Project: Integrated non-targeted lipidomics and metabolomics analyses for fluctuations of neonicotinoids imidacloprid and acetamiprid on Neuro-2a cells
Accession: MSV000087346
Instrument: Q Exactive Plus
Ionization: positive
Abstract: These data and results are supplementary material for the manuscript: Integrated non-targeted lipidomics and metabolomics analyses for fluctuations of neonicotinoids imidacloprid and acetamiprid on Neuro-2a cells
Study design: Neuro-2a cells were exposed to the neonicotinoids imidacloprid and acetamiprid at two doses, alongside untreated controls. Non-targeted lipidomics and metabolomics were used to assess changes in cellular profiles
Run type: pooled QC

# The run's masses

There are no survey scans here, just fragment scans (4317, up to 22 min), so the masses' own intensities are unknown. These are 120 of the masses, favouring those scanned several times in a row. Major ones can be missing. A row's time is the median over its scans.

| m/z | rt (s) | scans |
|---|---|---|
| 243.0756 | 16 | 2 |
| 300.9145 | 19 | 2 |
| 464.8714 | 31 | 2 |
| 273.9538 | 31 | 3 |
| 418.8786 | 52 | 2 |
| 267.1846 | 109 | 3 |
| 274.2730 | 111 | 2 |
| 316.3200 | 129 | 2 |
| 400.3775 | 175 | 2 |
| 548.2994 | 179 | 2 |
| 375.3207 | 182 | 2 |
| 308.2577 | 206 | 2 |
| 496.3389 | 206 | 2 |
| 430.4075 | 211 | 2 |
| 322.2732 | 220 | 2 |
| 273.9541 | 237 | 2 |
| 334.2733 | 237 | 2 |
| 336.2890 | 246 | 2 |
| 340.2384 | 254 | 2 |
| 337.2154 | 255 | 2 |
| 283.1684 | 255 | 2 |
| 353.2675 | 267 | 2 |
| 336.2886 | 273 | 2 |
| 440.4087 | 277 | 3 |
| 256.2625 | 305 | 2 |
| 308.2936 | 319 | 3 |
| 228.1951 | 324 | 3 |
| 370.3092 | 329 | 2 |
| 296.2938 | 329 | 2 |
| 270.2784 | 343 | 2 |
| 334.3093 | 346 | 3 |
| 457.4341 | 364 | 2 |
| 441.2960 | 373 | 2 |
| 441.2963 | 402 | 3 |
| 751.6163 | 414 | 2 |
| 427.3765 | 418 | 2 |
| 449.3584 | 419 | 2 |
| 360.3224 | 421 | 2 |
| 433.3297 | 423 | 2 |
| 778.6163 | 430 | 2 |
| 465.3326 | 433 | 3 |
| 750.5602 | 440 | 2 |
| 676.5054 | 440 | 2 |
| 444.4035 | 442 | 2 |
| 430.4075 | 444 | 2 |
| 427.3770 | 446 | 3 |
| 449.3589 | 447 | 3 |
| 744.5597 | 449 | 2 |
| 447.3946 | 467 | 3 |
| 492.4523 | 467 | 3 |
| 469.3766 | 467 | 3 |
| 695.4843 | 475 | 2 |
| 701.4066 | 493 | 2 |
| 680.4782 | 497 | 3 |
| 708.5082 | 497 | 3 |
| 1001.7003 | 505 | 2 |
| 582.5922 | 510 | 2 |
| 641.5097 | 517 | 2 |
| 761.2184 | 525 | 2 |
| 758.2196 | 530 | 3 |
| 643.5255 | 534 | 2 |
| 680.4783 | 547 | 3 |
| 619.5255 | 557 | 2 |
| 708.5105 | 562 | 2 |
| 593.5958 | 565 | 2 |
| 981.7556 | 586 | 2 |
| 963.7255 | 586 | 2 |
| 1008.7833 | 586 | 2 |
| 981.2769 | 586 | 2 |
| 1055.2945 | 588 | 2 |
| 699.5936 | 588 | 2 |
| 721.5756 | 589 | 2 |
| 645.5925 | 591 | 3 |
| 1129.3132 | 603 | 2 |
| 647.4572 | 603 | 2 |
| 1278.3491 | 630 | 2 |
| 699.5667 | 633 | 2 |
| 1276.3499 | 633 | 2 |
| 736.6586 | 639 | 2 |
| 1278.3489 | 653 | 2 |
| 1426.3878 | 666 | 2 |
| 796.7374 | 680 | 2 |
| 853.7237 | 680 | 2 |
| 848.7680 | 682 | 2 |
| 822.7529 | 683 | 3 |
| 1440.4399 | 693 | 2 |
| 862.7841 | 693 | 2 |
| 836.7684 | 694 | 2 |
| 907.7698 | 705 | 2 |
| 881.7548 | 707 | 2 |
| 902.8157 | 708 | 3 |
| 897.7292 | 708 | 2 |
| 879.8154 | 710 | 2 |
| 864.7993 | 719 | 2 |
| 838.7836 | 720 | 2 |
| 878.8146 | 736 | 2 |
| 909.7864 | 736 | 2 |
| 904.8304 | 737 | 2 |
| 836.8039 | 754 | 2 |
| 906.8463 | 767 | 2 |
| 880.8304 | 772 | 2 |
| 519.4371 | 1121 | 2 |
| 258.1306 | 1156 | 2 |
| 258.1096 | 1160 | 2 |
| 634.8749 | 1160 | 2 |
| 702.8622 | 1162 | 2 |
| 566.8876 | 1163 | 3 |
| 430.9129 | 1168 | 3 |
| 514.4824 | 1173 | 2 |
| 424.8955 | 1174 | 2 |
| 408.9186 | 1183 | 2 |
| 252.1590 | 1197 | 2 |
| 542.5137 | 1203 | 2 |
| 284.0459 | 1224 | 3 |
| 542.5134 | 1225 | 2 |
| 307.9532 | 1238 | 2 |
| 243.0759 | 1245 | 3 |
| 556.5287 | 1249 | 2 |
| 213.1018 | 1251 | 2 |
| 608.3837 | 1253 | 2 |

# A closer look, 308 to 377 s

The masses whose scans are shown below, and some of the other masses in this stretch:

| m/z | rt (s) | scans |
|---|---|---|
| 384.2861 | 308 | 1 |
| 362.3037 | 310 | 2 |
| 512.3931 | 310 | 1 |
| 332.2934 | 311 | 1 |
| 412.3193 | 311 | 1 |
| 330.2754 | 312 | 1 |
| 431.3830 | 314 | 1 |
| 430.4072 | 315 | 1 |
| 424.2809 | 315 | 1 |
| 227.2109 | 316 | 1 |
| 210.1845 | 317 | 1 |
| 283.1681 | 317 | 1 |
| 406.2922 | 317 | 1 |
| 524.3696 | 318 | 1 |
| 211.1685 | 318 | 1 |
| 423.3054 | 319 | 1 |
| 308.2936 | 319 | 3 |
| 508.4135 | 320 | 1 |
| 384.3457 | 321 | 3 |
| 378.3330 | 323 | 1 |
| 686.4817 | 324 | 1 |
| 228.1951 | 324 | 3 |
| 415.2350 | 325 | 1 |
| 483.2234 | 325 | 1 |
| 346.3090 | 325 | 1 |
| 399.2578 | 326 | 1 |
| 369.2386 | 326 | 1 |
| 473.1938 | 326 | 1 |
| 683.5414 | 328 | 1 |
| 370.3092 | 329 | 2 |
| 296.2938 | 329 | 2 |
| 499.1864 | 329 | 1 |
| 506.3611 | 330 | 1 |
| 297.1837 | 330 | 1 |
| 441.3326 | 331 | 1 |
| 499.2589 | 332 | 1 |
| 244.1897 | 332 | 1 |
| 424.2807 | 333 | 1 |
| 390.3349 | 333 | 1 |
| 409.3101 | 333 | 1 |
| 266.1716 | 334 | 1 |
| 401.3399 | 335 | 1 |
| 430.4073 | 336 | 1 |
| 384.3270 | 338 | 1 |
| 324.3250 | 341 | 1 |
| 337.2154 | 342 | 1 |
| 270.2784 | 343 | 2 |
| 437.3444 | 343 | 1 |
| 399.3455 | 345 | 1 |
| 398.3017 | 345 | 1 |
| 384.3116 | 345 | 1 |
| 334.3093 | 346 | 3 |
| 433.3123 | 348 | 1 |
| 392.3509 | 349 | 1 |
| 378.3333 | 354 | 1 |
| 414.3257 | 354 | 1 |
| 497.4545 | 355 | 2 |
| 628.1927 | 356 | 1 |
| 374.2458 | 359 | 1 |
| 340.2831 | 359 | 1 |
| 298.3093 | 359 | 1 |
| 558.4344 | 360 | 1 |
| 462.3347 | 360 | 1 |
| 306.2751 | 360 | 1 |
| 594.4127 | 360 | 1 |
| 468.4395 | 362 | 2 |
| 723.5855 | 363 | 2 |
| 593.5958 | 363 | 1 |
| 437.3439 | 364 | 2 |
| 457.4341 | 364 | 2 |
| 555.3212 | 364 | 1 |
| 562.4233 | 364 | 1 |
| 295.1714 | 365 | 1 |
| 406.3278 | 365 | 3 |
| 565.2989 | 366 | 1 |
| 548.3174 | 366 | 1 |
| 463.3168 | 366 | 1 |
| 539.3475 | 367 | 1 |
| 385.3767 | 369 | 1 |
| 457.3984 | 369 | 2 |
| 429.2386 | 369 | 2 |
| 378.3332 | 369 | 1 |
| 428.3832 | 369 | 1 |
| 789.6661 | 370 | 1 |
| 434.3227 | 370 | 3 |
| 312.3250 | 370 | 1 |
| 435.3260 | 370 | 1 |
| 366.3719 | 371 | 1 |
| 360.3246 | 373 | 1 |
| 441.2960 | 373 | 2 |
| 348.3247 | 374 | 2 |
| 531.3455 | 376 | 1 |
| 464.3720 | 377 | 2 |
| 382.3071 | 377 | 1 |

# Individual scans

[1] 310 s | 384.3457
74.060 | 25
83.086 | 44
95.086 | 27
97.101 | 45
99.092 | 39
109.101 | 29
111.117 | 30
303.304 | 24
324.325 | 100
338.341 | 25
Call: Composition C23H46NO3+; not identified further. (p = 0.99).
Fragment ions: 338.341: C22H44NO+ loss of CH2O2; 324.325: C21H42NO+ loss of C2H4O2; 303.304: C22H39+; 111.117: C8H15+; 109.101: C8H13+; 97.101: C7H13+; 95.086: C7H11+; 83.086: C6H11+; 74.060: C3H8NO+

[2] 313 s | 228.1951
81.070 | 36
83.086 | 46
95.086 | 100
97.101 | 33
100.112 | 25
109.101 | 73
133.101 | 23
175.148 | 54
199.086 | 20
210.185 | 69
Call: Composition C13H26NO2+; not identified further. (p = 1.00).
Fragment ions: 210.185: C13H24NO+ loss of H2O; 175.148: C13H19+ loss of 2 H2O + NH3; 133.101: C10H13+; 109.101: C8H13+ loss of C5H13NO2; 100.112: C6H14N+ loss of C7H12O2; 97.101: C7H13+ loss of C6H13NO2; 95.086: C7H11+ loss of C6H15NO2; 83.086: C6H11+ loss of C7H15NO2; 81.070: C6H9+ loss of C7H17NO2

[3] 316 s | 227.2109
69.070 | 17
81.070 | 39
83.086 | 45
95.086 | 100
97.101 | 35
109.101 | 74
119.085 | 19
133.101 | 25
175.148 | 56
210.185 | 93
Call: Composition C13H27N2O+; not identified further. (p = 0.97).
Fragment ions: 210.185: C13H24NO+ loss of NH3; 119.085: C9H11+; 109.101: C8H13+ loss of C5H14N2O; 97.101: C7H13+ loss of C6H14N2O; 95.086: C7H11+ loss of C6H16N2O; 83.086: C6H11+ loss of C7H16N2O; 81.070: C6H9+ loss of C7H18N2O; 69.070: C5H9+ loss of C8H18N2O

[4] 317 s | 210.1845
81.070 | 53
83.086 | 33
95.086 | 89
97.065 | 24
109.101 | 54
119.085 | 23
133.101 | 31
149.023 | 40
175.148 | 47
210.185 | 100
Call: Composition C13H24NO+; not identified further. (p = 1.00).
Fragment ions: 210.185: C13H24NO+ precursor; 175.148: C13H19+ loss of H2O + NH3; 133.101: C10H13+; 109.101: C8H13+ loss of C5H11NO; 97.065: C6H9O+ loss of C7H15N; 95.086: C7H11+ loss of C6H13NO; 83.086: C6H11+ loss of C7H13NO; 81.070: C6H9+ loss of C7H15NO

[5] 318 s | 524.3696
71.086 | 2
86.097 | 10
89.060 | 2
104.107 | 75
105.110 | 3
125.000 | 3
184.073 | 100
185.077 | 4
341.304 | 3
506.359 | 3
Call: Lipid: LPC 18:0 (C26H54NO7P, [M+H]+). The spectrum gives chain length, not branching or attachment site.
Fragment ions: 184.073: C5H15NO4P+; 104.107: C5H14NO+; 86.097: C5H12N+

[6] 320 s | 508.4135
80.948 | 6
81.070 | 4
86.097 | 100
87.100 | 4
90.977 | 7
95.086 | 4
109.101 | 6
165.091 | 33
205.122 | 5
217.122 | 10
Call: Ranked ion formulas (unconfirmed): C34H54NO2+, score 0.86. Under C34H54NO2+: fragment formulas: 217.122 C14H17O2+, 205.122 C13H17O2+, 165.091 C10H13O2+, 109.101 C8H13+, 95.086 C7H11+, 86.097 C5H12N+, 81.070 C6H9+.

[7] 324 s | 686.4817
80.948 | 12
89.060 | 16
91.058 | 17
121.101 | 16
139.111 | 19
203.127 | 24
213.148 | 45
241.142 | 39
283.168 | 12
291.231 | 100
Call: Tentative composition C37H68NO10+. (p = 0.53).
Fragment ions: 291.231: C19H31O2+; 283.168: C19H23O2+; 241.142: C13H21O4+; 213.148: C12H21O3+; 203.127: C10H19O4+; 139.111: C9H15O+

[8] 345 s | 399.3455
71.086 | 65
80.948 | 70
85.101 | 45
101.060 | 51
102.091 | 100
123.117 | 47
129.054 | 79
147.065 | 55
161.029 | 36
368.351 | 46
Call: Ion C24H47O4+, likely [M+H]+ of C24H46O4; structure open. (p = 0.91). Likely class: Fatty Acyls.
Ranked candidates for C24H46O4 [M+H]+: 17% bis(7-methyloctyl) hexanedioate, CC(C)CCCCCCOC(=O)CCCCC(=O)OCCCCCCC(C)C; 5% 6-(16-methylheptadecoxy)-6-oxohexanoic acid, CC(C)CCCCCCCCCCCCCCCOC(=O)CCCCC(=O)O; 3% dinonyl hexanedioate, CCCCCCCCCOC(=O)CCCCC(=O)OCCCCCCCCC; 3% 6-octadecoxy-6-oxohexanoic acid, CCCCCCCCCCCCCCCCCCOC(=O)CCCCC(=O)O; 72% something else
Fragment ions: 147.065: C6H11O4+; 129.054: C6H9O3+; 101.060: C5H9O2+; 85.101: C6H13+; 71.086: C5H11+

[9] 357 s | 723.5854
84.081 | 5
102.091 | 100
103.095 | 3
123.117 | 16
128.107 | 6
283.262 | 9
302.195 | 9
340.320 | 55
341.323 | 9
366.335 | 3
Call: Tentative composition C42H79N2O7+. (p = 0.76).
Fragment ions: 340.320: C21H42NO2+; 302.195: C15H28NO5+; 283.262: C18H35O2+; 128.107: C7H14NO+; 102.091: C5H12NO+; 84.081: C5H10N+

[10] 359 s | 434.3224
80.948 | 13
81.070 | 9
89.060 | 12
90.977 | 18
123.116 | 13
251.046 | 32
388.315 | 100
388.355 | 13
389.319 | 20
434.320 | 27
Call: Fragments with one fitting formula: 89.060 C4H9O2+, 81.070 C6H9+.

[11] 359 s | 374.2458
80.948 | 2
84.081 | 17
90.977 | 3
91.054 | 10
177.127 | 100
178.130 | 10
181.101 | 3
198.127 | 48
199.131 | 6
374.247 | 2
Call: Tentative composition C26H32NO+. (p = 0.50).
Fragment ions: 374.247: C26H32NO+ precursor; 198.127: C14H16N+ loss of C12H16O; 177.127: C12H17O+ loss of C14H15N; 91.054: C7H7+; 84.081: C5H10N+

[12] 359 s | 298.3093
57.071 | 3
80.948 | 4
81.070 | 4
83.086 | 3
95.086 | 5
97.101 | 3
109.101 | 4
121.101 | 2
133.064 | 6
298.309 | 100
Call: Tentative composition C19H40NO+. (p = 0.74).
Fragment ions: 298.309: C19H40NO+ precursor; 109.101: C8H13+; 97.101: C7H13+; 95.086: C7H11+; 83.086: C6H11+; 81.070: C6H9+; 57.071: C4H9+

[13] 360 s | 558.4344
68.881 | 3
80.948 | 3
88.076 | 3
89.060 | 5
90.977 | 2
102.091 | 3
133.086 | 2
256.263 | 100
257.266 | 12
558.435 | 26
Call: Ranked ion formulas (unconfirmed): C31H60NO7+, score 0.93. If right, neutral C31H59NO7, [M+H]+.

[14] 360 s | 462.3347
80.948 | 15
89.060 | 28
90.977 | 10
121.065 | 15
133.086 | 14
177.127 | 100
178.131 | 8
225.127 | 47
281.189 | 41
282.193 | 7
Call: Fragments with one fitting formula: 133.086 C6H13O3+, 121.065 C8H9O+, 89.060 C4H9O2+.

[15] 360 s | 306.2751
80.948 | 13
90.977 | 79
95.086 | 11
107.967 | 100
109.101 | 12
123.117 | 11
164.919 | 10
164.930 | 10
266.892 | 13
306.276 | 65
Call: Fragments with one fitting formula: 95.086 C7H11+.

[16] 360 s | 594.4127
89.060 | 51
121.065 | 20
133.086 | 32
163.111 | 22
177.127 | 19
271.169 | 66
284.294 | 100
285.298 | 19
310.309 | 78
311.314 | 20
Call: Fragments with one fitting formula: 163.111 C11H15O+, 133.086 C6H13O3+, 121.065 C8H9O+, 89.060 C4H9O2+.

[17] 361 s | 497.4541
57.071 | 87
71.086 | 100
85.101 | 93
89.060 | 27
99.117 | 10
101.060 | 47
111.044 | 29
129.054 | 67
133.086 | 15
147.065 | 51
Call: Fragments with one fitting formula: 133.086 C6H13O3+, 129.054 C6H9O3+, 111.044 C6H7O2+, 101.060 C5H9O2+, 99.117 C7H15+, 89.060 C4H9O2+, 85.101 C6H13+, 71.086 C5H11+.

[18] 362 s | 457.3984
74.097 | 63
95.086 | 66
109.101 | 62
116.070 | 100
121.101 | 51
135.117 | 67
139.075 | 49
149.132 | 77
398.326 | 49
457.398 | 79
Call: Ranked ion formulas (unconfirmed): C26H53N2O4+, score 0.69. If right, neutral C26H52N2O4, [M+H]+. Under C26H53N2O4+: assigned product ions: 398.326 C23H44NO4+, 149.132 C11H17+, 139.075 C8H11O2+, 135.117 C10H15+, 116.070 C5H10NO2+, 109.101 C8H13+, 95.086 C7H11+, 74.097 C4H12N+. Neutral losses: C3H9N to 398.326.

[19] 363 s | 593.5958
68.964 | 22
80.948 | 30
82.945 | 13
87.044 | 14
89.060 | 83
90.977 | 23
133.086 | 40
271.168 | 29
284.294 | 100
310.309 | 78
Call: Ion C38H77N2O2+, likely [M+H]+ of C38H76N2O2; structure open. (p = 0.75).
Ranked candidates for C38H76N2O2 [M+H]+: 41% N-[1-(octadecanoylamino)ethyl]octadecanamide, CCCCCCCCCCCCCCCCCC(=O)NC(C)NC(=O)CCCCCCCCCCCCCCCCC; 9% CCCCCCCCCCCCCCCCCC(=O)NCCNC(=O)CCCCCCCCCCCCCCCCC; 50% something else
Fragment ions: 310.309: C20H40NO+; 284.294: C18H38NO+; 87.044: C4H7O2+

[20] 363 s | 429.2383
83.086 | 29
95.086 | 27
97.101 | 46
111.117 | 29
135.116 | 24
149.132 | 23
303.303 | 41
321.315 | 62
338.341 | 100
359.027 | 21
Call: Fragments with one fitting formula: 149.132 C11H17+, 135.116 C10H15+, 111.117 C8H15+, 97.101 C7H13+, 95.086 C7H11+, 83.086 C6H11+.

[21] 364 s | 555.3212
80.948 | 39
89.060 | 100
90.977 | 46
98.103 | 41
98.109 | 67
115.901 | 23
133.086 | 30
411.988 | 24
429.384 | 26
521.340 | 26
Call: Tentative composition C35H48KO3+. Another ion of the same compound would help confirm this. Much of the strong signal is not assigned to this ion.

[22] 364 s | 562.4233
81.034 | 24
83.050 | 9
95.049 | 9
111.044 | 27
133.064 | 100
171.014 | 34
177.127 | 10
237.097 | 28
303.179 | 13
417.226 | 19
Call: Fragments with one fitting formula: 111.044 C6H7O2+, 95.049 C6H7O+, 83.050 C5H7O+, 81.034 C5H5O+.

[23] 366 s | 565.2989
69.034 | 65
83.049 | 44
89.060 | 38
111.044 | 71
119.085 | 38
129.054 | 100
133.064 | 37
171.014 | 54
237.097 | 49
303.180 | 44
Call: Ion C30H45O10+, likely [M+H]+ of C30H44O10; structure open. (p = 0.78).
Fragment ions: 303.180: C15H27O6+; 237.097: C9H17O7+; 133.064: C9H9O+; 129.054: C6H9O3+; 119.085: C9H11+; 111.044: C6H7O2+; 89.060: C4H9O2+; 83.049: C5H7O+; 69.034: C4H5O+

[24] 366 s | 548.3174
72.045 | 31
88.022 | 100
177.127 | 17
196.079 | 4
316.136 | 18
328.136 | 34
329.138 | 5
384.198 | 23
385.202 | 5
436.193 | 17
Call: Tentative composition C34H46NO3S+. (p = 0.57).
Fragment ions: 436.193: C26H30NO3S+ loss of C8H16; 384.198: C23H30NO2S+ loss of C11H16O; 328.136: C19H22NO2S+; 316.136: C18H22NO2S+; 196.079: C10H14NOS+; 177.127: C12H17O+; 88.022: C3H6NS+; 72.045: C3H6NO+

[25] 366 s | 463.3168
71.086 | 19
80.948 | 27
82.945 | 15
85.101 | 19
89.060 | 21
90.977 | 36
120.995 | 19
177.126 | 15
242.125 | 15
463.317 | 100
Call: Fragments with one fitting formula: 89.060 C4H9O2+, 85.101 C6H13+.

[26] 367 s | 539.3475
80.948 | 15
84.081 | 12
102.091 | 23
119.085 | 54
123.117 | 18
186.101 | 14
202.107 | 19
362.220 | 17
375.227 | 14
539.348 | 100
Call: Fragments with one fitting formula: 119.085 C9H11+, 102.091 C5H12NO+, 84.081 C5H10N+.

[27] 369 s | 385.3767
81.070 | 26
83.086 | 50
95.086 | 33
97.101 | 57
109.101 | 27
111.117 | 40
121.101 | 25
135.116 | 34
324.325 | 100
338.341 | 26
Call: Ranked ion formulas (unconfirmed): C23H49N2O2+, score 0.28. Fragments with one fitting formula: 135.116 C10H15+, 111.117 C8H15+, 109.101 C8H13+, 97.101 C7H13+, 95.086 C7H11+, 83.086 C6H11+, 81.070 C6H9+.

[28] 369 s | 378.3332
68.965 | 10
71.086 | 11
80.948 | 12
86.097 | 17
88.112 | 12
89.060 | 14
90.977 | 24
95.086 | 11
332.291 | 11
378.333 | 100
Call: Fragments with one fitting formula: 95.086 C7H11+, 89.060 C4H9O2+, 88.112 C5H14N+, 86.097 C5H12N+, 71.086 C5H11+.

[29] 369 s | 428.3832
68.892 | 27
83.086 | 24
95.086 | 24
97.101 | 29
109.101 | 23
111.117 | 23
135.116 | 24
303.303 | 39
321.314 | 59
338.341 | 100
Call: Fragments with one fitting formula: 135.116 C10H15+, 111.117 C8H15+, 109.101 C8H13+, 97.101 C7H13+, 95.086 C7H11+, 83.086 C6H11+.

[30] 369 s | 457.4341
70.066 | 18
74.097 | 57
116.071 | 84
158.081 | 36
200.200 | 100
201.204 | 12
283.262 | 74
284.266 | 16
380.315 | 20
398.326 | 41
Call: Ranked ion formulas (unconfirmed): C27H57N2O3+, score 0.44. Fragments with one fitting formula: 158.081 C7H12NO3+, 116.071 C5H10NO2+, 74.097 C4H12N+, 70.066 C4H8N+.

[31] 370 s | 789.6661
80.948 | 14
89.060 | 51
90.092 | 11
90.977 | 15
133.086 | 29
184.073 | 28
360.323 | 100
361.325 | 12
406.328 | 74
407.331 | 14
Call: Fragments with one fitting formula: 133.086 C6H13O3+, 90.092 C4H12NO+, 89.060 C4H9O2+.

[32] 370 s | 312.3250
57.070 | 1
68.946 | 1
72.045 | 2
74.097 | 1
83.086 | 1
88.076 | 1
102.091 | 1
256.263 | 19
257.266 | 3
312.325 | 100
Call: [M+H]+ of C20H41NO; a weak lead is N-ethyloctadecanamide, CCCCCCCCCCCCCCCCCC(=O)NCC or something close to it. (p = 0.52). Likely class: Fatty Acyls.
Fragment ions: 312.325: C20H42NO+ precursor; 256.263: C16H34NO+ loss of C4H8; 88.076: C4H10NO+; 72.045: C3H6NO+; 57.070: C4H9+

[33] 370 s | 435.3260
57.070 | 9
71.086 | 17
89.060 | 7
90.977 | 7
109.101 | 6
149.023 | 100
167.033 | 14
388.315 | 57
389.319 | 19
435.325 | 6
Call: Fragments with one fitting formula: 109.101 C8H13+, 89.060 C4H9O2+, 71.086 C5H11+.

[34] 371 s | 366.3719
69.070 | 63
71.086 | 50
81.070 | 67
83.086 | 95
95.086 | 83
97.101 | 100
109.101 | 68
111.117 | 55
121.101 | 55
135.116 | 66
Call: Ion C24H48NO+, likely [M+H]+ of C24H47NO; structure open. (p = 0.93).
Fragment ions: 135.116: C10H15+; 111.117: C8H15+; 109.101: C8H13+; 97.101: C7H13+; 95.086: C7H11+; 83.086: C6H11+; 81.070: C6H9+; 71.086: C5H11+; 69.070: C5H9+

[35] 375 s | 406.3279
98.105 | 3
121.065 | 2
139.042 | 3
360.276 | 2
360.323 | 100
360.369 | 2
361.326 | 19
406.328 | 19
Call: Composition C23H45NNaO3+; not identified further. A better scan would help confirm this. (p = 0.90).
Ranked candidates for C23H45NO3 [M+Na]+: 21% Serinolamide A, CCCCCCCCCCCCCC=CCCC(=O)N(C)C(CO)COC; 3% 11-(dodecanoylamino)undecanoic acid, CCCCCCCCCCCC(=O)NCCCCCCCCCCC(=O)O; 76% something else
Fragment ions: 406.328: C23H45NNaO3+ precursor; 360.323: C22H43NNaO+ loss of CH2O2

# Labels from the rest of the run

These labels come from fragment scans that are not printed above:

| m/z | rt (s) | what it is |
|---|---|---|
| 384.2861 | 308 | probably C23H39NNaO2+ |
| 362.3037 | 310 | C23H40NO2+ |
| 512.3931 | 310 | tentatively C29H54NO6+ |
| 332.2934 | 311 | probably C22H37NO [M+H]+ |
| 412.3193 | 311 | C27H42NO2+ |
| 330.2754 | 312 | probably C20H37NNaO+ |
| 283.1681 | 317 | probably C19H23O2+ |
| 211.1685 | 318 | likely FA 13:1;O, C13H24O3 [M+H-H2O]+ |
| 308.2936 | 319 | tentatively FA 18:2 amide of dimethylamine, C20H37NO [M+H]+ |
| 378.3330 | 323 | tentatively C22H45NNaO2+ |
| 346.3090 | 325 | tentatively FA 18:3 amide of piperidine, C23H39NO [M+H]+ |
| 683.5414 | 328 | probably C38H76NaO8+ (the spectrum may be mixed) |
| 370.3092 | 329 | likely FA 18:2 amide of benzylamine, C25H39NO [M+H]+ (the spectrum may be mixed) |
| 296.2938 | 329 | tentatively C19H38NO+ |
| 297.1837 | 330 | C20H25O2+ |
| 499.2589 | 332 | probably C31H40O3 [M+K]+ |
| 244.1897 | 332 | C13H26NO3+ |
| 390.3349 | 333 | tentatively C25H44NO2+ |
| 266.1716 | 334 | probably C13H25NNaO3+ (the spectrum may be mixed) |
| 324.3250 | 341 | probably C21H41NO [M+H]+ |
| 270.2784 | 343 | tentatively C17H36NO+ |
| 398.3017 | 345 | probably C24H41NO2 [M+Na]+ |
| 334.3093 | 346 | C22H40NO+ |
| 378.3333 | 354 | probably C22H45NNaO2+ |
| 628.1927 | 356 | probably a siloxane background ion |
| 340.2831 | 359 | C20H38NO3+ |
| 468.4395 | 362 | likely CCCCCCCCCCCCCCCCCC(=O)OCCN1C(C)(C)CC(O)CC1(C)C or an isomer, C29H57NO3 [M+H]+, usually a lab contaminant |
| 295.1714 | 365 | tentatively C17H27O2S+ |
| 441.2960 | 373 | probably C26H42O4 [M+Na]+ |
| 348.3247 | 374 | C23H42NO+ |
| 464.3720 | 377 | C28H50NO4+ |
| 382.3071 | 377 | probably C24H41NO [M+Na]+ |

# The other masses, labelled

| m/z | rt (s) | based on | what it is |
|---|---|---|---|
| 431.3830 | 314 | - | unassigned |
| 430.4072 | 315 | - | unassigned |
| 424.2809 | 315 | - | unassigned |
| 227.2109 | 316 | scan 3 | C13H27N2O+ |
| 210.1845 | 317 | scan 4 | C13H24NO+ |
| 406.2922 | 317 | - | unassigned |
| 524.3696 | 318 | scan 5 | LPC 18:0, C26H54NO7P [M+H]+ |
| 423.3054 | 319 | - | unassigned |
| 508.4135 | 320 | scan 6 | unassigned |
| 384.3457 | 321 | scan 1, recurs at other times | C23H46NO3+ (perhaps background, or a peak's tail) |
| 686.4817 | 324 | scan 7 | tentatively C37H68NO10+ |
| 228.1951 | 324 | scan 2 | C13H26NO2+ |
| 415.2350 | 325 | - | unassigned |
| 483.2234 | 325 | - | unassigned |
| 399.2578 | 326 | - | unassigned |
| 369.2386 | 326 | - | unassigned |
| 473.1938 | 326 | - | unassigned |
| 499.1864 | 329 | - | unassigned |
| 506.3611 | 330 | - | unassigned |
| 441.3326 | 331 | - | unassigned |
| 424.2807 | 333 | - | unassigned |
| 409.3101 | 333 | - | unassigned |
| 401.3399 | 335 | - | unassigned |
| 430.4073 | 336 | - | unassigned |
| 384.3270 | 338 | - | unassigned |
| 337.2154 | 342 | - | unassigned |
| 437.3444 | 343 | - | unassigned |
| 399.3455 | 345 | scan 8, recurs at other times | probably C24H46O4 [M+H]+ (perhaps background, or a peak's tail) |
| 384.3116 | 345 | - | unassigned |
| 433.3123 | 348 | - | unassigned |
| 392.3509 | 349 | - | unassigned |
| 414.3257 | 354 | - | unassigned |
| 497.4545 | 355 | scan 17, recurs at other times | unassigned (perhaps background, or a peak's tail) |
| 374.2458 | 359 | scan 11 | tentatively C26H32NO+ |
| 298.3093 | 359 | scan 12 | tentatively C19H40NO+ |
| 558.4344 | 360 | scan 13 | unassigned |
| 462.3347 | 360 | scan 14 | unassigned |
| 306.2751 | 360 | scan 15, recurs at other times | unassigned (perhaps background, or a peak's tail) |
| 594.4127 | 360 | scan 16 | unassigned |
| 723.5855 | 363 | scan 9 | tentatively C42H79N2O7+ |
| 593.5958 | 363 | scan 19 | probably C38H76N2O2 [M+H]+ |
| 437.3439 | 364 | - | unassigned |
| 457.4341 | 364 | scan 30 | unassigned |
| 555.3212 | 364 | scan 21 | tentatively C35H48KO3+ (the spectrum may be mixed) |
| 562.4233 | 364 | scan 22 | unassigned |
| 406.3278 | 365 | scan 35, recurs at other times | probably C23H45NNaO3+ (perhaps background, or a peak's tail) |
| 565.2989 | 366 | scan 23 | probably C30H44O10 [M+H]+ |
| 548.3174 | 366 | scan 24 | tentatively C34H46NO3S+ |
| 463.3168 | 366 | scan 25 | unassigned |
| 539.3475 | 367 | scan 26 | unassigned |
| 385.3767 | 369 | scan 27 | unassigned |
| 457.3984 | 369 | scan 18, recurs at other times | unassigned (perhaps background, or a peak's tail) |
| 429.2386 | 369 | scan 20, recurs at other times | unassigned (perhaps background, or a peak's tail) |
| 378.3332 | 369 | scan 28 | unassigned |
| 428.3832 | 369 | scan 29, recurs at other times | unassigned (perhaps background, or a peak's tail) |
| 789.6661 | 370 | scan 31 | unassigned |
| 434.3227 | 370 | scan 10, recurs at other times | unassigned (perhaps background, or a peak's tail) |
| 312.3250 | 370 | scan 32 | tentatively N-ethyloctadecanamide or an isomer, C20H41NO [M+H]+, usually a lab contaminant |
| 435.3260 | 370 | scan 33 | unassigned |
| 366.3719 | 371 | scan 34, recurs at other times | probably C24H47NO [M+H]+ (perhaps background, or a peak's tail) |
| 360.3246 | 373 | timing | probably [M+H]+ of the molecule that gives 382.3071 (C24H41NO) |
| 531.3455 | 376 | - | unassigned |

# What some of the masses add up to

- At 377 s, 2 masses probably come from one molecule, C24H41NO: 382.3071 [M+Na]+ and 360.3246 [M+H]+.